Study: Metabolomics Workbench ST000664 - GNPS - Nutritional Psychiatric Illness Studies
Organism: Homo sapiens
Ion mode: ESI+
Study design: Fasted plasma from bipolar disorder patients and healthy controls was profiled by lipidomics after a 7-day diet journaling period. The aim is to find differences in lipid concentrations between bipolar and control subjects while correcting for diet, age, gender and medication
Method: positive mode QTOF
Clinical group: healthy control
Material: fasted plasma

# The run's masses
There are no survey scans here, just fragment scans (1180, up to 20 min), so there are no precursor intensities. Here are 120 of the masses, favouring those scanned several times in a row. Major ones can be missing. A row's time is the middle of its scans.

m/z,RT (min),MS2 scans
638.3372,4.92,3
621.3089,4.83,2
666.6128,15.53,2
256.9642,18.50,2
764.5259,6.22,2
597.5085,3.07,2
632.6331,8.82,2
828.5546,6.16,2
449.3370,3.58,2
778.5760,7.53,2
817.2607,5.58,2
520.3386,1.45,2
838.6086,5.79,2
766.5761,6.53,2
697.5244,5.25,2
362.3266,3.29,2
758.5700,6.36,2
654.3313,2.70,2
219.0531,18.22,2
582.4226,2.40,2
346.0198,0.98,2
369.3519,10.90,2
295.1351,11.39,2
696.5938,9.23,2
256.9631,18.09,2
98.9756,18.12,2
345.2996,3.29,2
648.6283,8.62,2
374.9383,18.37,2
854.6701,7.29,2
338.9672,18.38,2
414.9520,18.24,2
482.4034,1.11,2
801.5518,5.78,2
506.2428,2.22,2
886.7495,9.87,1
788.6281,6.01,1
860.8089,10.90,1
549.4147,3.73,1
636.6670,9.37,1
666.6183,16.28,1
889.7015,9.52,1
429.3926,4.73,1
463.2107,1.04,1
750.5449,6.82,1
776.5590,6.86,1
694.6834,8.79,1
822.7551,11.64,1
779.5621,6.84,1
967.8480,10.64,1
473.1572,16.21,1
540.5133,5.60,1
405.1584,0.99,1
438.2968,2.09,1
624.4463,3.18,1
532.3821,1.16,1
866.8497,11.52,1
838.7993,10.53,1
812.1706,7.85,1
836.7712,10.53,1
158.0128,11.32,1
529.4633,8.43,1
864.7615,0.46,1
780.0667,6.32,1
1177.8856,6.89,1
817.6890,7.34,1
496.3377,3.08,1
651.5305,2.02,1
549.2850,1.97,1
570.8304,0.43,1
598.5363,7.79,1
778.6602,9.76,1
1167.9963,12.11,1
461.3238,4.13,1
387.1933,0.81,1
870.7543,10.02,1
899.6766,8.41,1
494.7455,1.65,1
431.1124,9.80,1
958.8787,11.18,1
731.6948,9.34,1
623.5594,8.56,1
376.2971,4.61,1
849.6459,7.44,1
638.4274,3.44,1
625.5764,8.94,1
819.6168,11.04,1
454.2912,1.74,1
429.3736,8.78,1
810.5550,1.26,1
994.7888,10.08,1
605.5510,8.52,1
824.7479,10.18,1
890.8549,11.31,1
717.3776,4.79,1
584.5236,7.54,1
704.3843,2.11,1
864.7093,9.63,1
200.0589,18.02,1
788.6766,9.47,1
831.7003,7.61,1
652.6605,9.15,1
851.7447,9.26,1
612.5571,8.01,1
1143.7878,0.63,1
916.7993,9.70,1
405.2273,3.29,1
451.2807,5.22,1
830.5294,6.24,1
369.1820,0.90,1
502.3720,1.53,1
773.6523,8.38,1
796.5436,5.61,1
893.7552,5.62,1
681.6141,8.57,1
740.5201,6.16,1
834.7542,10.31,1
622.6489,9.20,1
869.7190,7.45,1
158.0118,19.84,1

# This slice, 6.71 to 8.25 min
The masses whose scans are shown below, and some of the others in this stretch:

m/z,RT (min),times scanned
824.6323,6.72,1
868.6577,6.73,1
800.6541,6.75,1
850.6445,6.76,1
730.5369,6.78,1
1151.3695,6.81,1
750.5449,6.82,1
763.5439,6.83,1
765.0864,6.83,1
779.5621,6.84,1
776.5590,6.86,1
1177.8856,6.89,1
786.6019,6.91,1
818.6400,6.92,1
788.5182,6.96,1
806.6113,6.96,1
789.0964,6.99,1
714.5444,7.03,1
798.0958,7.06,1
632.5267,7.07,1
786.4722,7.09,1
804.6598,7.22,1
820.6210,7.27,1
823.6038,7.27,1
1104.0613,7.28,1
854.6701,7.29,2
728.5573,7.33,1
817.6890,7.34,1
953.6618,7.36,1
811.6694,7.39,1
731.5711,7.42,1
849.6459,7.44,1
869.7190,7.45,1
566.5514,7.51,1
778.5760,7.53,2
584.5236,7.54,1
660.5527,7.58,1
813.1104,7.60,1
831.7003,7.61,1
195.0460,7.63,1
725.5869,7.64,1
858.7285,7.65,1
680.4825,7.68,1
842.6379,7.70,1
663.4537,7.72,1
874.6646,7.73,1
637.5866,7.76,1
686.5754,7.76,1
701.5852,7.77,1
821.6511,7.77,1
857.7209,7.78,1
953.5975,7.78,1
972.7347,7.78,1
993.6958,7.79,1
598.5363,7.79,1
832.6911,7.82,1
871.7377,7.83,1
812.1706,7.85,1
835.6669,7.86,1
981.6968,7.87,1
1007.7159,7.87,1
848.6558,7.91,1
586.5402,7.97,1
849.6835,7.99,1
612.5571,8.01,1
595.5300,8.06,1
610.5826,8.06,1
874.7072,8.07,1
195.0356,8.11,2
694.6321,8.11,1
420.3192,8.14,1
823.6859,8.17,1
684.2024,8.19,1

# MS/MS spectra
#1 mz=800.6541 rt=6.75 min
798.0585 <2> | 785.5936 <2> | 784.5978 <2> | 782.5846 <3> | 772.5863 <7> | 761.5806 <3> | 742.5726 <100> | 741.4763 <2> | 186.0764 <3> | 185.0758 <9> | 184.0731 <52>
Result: Lipid: PC O-38:2 (C46H90NO7P, [M+H]+). Sum composition; the individual chains are not resolved.
Peak assignments: 742.5726: C42H81NO7P+ loss of C4H10; 184.0731: C5H15NO4P+

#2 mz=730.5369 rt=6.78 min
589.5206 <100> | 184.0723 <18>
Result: The ion is C40H77NO8P+.
Peak assignments: 589.5206: C38H69O4+

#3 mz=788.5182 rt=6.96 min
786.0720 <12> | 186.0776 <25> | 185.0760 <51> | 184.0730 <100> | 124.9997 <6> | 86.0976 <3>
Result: Precursor ion composition C45H75NO8P+; no structure assigned.
Peak assignments: 184.0730: C5H15NO4P+; 124.9997: C2H6O4P+

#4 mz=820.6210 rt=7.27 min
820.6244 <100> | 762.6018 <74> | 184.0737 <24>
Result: Tentative composition C48H87NO7P+. A better scan would help confirm this.

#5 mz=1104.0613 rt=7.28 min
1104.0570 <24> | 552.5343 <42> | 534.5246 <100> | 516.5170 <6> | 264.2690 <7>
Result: Tentative composition C70H139N2O6+. Much of the strong signal is not assigned to this ion.

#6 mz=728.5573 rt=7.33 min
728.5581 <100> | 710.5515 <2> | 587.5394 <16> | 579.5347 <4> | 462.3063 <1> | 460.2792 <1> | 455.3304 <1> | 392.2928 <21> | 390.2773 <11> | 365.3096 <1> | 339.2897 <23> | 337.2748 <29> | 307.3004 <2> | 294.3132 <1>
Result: C41H79NO7P+; most likely C41H78NO7P as [M+H]+. No structure assigned.
Peak assignments: 728.5581: C41H79NO7P+ precursor; 710.5515: C41H77NO6P+ loss of H2O; 587.5394: C39H71O3+; 579.5347: C37H71O4+; 392.2928: C20H43NO4P+; 339.2897: C21H39O3+; 337.2748: C21H37O3+; 307.3004: C21H39O+

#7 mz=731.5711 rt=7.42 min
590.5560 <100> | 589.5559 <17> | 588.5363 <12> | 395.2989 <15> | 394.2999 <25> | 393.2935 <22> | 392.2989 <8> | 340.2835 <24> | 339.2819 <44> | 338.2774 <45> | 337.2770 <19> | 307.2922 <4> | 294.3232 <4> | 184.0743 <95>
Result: Tentative composition C40H80N2O7P+.
Peak assignments: 588.5363: C38H70NO3+; 340.2835: C20H38NO3+; 184.0743: C5H15NO4P+

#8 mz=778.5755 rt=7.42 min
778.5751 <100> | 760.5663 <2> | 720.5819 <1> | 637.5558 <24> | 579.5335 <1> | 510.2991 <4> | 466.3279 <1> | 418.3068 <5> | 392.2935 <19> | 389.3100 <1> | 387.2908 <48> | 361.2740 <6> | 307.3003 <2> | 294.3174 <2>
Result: A weak lead: PE O-40:6, C45H80NO7P, [M+H]+.
Peak assignments: 778.5751: C45H81NO7P+ precursor; 760.5663: C45H79NO6P+ loss of H2O; 637.5558: C43H73O3+; 510.2991: C27H45NO6P+; 418.3068: C22H45NO4P+; 387.2908: C25H39O3+; 361.2740: C23H37O3+

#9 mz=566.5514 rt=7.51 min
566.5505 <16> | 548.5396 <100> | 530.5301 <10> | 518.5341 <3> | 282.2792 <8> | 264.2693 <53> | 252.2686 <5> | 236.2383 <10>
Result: Fragments are those of a ceramide. Mass fits Cer 18:1;O2/18:0, C36H71NO3, as [M+H]+.
Peak assignments: 566.5505: C36H72NO3+ precursor; 548.5396: C36H70NO2+ loss of H2O; 530.5301: C36H68NO+ loss of 2 H2O; 282.2792: C18H36NO+; 264.2693: C18H34N+; 252.2686: C17H34N+; 236.2383: C16H30N+

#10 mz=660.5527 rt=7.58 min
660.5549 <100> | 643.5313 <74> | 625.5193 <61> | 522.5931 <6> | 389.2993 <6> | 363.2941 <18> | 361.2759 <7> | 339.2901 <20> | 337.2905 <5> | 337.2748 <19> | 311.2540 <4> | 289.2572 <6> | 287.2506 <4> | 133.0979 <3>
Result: Tentative composition C41H74NO5+. A better scan would help confirm this.
Peak assignments: 660.5549: C41H74NO5+ precursor; 643.5313: C41H71O5+ loss of NH3; 625.5193: C41H69O4+ loss of H2O + NH3; 363.2941: C26H37N+•; 361.2759: C23H37O3+; 339.2901: C21H39O3+; 337.2905: C25H37+; 337.2748: C21H37O3+

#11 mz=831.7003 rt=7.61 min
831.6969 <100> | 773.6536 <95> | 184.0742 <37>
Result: Tentative composition C48H97NO7P+. What was isolated is the M+1 isotope of that ion.

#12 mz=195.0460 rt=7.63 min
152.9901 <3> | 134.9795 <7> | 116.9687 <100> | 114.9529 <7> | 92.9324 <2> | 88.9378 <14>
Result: Likely inorganic or metal-containing ion.

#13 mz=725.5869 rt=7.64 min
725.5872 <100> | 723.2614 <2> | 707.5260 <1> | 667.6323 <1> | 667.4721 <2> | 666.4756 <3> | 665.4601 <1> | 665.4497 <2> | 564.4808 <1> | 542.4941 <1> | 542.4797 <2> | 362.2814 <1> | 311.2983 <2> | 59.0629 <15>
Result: Tentative composition C45H77N2O5+. This ion alone may not settle the call.

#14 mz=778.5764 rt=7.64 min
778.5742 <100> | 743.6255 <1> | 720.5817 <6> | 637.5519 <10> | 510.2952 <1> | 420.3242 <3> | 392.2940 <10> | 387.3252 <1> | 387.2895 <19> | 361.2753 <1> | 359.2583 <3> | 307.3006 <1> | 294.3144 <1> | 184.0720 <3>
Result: The ion is C45H81NO7P+.
Peak assignments: 778.5742: C45H81NO7P+ precursor; 387.2895: C25H39O3+; 361.2753: C23H37O3+; 359.2583: C23H35O3+; 307.3006: C21H39O+

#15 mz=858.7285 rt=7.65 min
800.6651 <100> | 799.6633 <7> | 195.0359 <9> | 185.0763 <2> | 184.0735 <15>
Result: Tentative composition C50H101NO7P+.
Peak assignments: 799.6633: C47H92O7P+ loss of C3H9N; 184.0735: C5H15NO4P+

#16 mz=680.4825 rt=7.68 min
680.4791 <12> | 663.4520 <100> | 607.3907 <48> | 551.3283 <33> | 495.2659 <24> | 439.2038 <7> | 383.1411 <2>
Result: [M+NH4]+ of C42H63O4P; probably Tris(2,4-di-tert-butylphenyl)phosphate, CC(C)(C)c1ccc(OP(=O)(Oc2ccc(C(C)(C)C)cc2C(C)(C)C)Oc2ccc(C(C)(C)C)cc2C(C)(C)C)c(C(C)(C)C)c1 or a near isomer. Likely class: Organic phosphoric acids and derivatives.
Peak assignments: 680.4791: C42H67NO4P+ precursor; 663.4520: C42H64O4P+ loss of NH3; 607.3907: C38H56O4P+ loss of C4H11N; 551.3283: C34H48O4P+; 495.2659: C30H40O4P+; 439.2038: C26H32O4P+
Chance of each structure for C42H63O4P [M+NH4]+: Tris(2,4-di-tert-butylphenyl)phosphate, CC(C)(C)c1ccc(OP(=O)(Oc2ccc(C(C)(C)C)cc2C(C)(C)C)Oc2ccc(C(C)(C)C)cc2C(C)(C)C)c(C(C)(C)C)c1 41%; tris(3,5-ditert-butylphenyl) phosphate, CC(C)(C)c1cc(OP(=O)(Oc2cc(C(C)(C)C)cc(C(C)(C)C)c2)Oc2cc(C(C)(C)C)cc(C(C)(C)C)c2)cc(C(C)(C)C)c1 4%; something else 55%

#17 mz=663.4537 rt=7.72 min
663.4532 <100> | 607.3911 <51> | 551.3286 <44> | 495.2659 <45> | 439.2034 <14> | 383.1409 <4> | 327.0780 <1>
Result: Appears at about the same time as scan 16, and the two masses fit one molecule, C42H63O4P, as [M+NH4]+ there and [M+H]+ here. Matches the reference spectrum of Tris(2,4-di-tert-butylphenyl)phosphate. Formula C42H63O4P, ion [M+H]+, structure CC(C)(C)c1ccc(OP(=O)(Oc2ccc(C(C)(C)C)cc2C(C)(C)C)Oc2ccc(C(C)(C)C)cc2C(C)(C)C)c(C(C)(C)C)c1.
Peak assignments: 663.4532: C42H64O4P+ precursor; 607.3911: C38H56O4P+ loss of C4H8; 551.3286: C34H48O4P+; 495.2659: C30H40O4P+; 439.2034: C26H32O4P+; 383.1409: C22H24O4P+

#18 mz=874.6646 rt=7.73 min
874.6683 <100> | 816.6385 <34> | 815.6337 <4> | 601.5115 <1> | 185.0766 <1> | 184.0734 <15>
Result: Tentative composition C52H93NO7P+. A better scan would help confirm this.
Peak assignments: 874.6683: C52H93NO7P+ precursor; 816.6385: C50H89O6P+•; 815.6337: C50H88O6P+ loss of C2H5NO; 184.0734: C5H15NO4P+

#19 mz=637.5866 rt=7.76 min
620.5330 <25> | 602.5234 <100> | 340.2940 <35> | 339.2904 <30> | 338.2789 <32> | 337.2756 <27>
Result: Tentative composition C39H77N2O4+.

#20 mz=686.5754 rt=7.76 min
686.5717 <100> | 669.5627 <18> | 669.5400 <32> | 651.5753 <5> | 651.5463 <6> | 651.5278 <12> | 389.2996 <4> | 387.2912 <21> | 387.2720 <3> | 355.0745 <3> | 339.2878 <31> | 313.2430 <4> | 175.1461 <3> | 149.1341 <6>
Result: The ion is C43H76NO5+. A better scan would help confirm this.

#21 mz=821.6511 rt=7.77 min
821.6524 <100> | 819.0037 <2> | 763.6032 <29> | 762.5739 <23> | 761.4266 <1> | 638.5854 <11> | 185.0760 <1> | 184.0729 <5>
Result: Probably SM 41:2;O2, C46H91N2O6P, as [M+Na]+.
Peak assignments: 821.6524: C46H91N2NaO6P+ precursor; 763.6032: C44H85NaO6P+ loss of C2H6N2; 762.5739: C43H82NNaO6P+ loss of C3H9N

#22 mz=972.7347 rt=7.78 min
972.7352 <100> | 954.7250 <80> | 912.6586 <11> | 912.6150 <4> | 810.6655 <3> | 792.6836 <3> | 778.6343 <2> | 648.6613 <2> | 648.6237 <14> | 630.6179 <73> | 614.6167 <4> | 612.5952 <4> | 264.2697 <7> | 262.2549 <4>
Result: A weak lead: Hex2Cer 42:2;O2, C54H101NO13, [M+H]+.
Peak assignments: 972.7352: C54H102NO13+ precursor; 954.7250: C54H100NO12+ loss of H2O; 912.6586: C51H92O13+•; 630.6179: C42H80NO2+; 612.5952: C38H78NO4+; 264.2697: C18H34N+; 262.2549: C18H32N+

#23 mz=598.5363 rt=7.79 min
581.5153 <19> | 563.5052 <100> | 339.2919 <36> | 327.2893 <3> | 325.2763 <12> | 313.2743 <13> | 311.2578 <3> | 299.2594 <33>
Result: C36H72NO5+; most likely C36H68O5 as [M+NH4]+. No structure assigned.
Peak assignments: 581.5153: C36H69O5+ loss of NH3; 563.5052: C36H67O4+ loss of H2O + NH3; 339.2919: C21H39O3+; 325.2763: C20H37O3+; 313.2743: C19H37O3+; 299.2594: C18H35O3+

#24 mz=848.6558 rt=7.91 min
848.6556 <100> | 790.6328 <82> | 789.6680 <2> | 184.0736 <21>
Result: Tentative composition C50H91NO7P+. A better scan would help confirm this.

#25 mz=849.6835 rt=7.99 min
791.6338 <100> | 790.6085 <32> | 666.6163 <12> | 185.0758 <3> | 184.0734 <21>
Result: Lipid SM 43:2;O2 (C48H95N2O6P, [M+Na]+); chains and positions are not fixed.
Peak assignments: 791.6338: C46H89NaO6P+ loss of C2H6N2; 790.6085: C45H86NNaO6P+ loss of C3H9N

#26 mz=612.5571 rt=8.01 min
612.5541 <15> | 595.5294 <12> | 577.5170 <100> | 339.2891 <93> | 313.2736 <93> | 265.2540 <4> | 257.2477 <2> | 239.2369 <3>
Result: diacylglycerol; DG 16:0_18:1; C37H70O5; [M+NH4]+.
Peak assignments: 612.5541: C37H74NO5+ precursor; 595.5294: C37H71O5+ loss of NH3; 577.5170: C37H69O4+ loss of H2O + NH3; 339.2891: C21H39O3+; 313.2736: C19H37O3+

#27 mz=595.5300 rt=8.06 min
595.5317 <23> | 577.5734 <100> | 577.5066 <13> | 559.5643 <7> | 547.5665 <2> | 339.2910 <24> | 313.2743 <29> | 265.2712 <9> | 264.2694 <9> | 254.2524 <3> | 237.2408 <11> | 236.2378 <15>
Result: Elutes with scan 26, and together they fit one molecule, C37H70O5, as [M+NH4]+ there and [M+H]+ here. So this ion is probably C37H71O5+.

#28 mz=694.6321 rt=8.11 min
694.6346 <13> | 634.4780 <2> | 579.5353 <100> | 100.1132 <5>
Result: Tentative composition C43H84NO5+.
Peak assignments: 694.6346: C43H84NO5+ precursor; 579.5353: C37H71O4+; 100.1132: C6H14N+

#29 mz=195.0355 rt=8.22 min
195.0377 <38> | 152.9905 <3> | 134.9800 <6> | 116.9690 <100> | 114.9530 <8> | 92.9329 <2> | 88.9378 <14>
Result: Likely inorganic or metal-containing ion.

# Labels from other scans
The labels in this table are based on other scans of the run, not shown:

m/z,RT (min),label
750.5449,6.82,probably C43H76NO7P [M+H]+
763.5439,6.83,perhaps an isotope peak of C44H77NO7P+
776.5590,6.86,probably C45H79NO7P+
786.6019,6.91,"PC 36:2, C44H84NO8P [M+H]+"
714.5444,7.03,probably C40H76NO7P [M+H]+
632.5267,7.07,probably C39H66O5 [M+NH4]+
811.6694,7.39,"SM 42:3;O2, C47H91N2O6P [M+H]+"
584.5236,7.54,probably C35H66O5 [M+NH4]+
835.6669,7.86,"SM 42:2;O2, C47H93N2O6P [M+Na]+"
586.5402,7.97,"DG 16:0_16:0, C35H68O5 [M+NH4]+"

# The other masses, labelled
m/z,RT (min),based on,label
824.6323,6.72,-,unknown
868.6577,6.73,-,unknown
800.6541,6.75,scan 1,"PC O-38:2, C46H90NO7P [M+H]+"
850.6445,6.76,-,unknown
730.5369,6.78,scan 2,C40H77NO8P+
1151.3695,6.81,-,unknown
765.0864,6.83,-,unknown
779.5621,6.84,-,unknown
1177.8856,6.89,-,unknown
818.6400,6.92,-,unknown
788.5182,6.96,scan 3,C45H75NO8P+
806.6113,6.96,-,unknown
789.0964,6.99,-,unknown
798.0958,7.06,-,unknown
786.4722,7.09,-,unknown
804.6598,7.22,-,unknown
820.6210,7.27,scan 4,tentatively C48H87NO7P+
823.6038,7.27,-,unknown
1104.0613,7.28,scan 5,tentatively C70H139N2O6+ (the spectrum may be mixed)
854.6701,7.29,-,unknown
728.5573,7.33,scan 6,probably C41H78NO7P [M+H]+
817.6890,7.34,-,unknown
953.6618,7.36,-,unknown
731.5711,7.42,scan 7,tentatively C40H80N2O7P+
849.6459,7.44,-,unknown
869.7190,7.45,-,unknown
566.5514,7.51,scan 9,"Cer 18:1;O2/18:0, C36H71NO3 [M+H]+"
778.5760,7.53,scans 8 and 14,"tentatively PE O-40:6, C45H80NO7P [M+H]+"
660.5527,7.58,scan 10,tentatively C41H74NO5+
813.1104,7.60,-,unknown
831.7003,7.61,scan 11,perhaps an isotope peak of C48H97NO7P+
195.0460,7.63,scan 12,probably an inorganic or metal-containing ion
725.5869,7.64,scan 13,tentatively C45H77N2O5+
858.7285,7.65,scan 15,tentatively C50H101NO7P+
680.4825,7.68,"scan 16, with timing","probably [M+NH4]+ of the molecule that gives 663.4537 (putatively Tris(2,4-di-tert-butylphenyl)phosphate), usually a lab contaminant"
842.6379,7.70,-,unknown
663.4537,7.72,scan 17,"putatively Tris(2,4-di-tert-butylphenyl)phosphate, C42H63O4P [M+H]+, usually a lab contaminant"
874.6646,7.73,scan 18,tentatively C52H93NO7P+
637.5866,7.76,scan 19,tentatively C39H77N2O4+
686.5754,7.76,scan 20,probably C43H76NO5+
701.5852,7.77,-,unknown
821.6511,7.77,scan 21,"likely SM 41:2;O2, C46H91N2O6P [M+Na]+"
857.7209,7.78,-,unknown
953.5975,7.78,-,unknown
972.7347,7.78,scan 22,"tentatively Hex2Cer 42:2;O2, C54H101NO13 [M+H]+"
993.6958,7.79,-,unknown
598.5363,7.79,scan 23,probably C36H68O5 [M+NH4]+
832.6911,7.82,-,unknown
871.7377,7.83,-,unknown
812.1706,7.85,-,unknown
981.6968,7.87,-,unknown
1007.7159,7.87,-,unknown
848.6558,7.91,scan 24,tentatively C50H91NO7P+
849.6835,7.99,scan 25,"SM 43:2;O2, C48H95N2O6P [M+Na]+"
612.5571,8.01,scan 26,"DG 16:0_18:1, C37H70O5 [M+NH4]+"
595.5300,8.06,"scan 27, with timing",probably [M+H]+ of the molecule that gives 612.5571 (DG 16:0_18:1)
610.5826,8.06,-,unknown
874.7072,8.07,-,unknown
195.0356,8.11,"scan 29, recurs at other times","probably an inorganic or metal-containing ion (perhaps background, or a peak's tail)"
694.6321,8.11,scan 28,tentatively C43H84NO5+
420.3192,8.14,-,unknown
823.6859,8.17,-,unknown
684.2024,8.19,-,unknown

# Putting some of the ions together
- At 7.72 min, 2 masses probably come from one molecule, putatively Tris(2,4-di-tert-butylphenyl)phosphate (C42H63O4P), usually a lab contaminant: 663.4537 [M+H]+ and 680.4825 [M+NH4]+.
- At 8.01 min, 2 masses probably come from one molecule, DG 16:0_18:1 (C37H70O5): 612.5571 [M+NH4]+ and 595.5300 [M+H]+.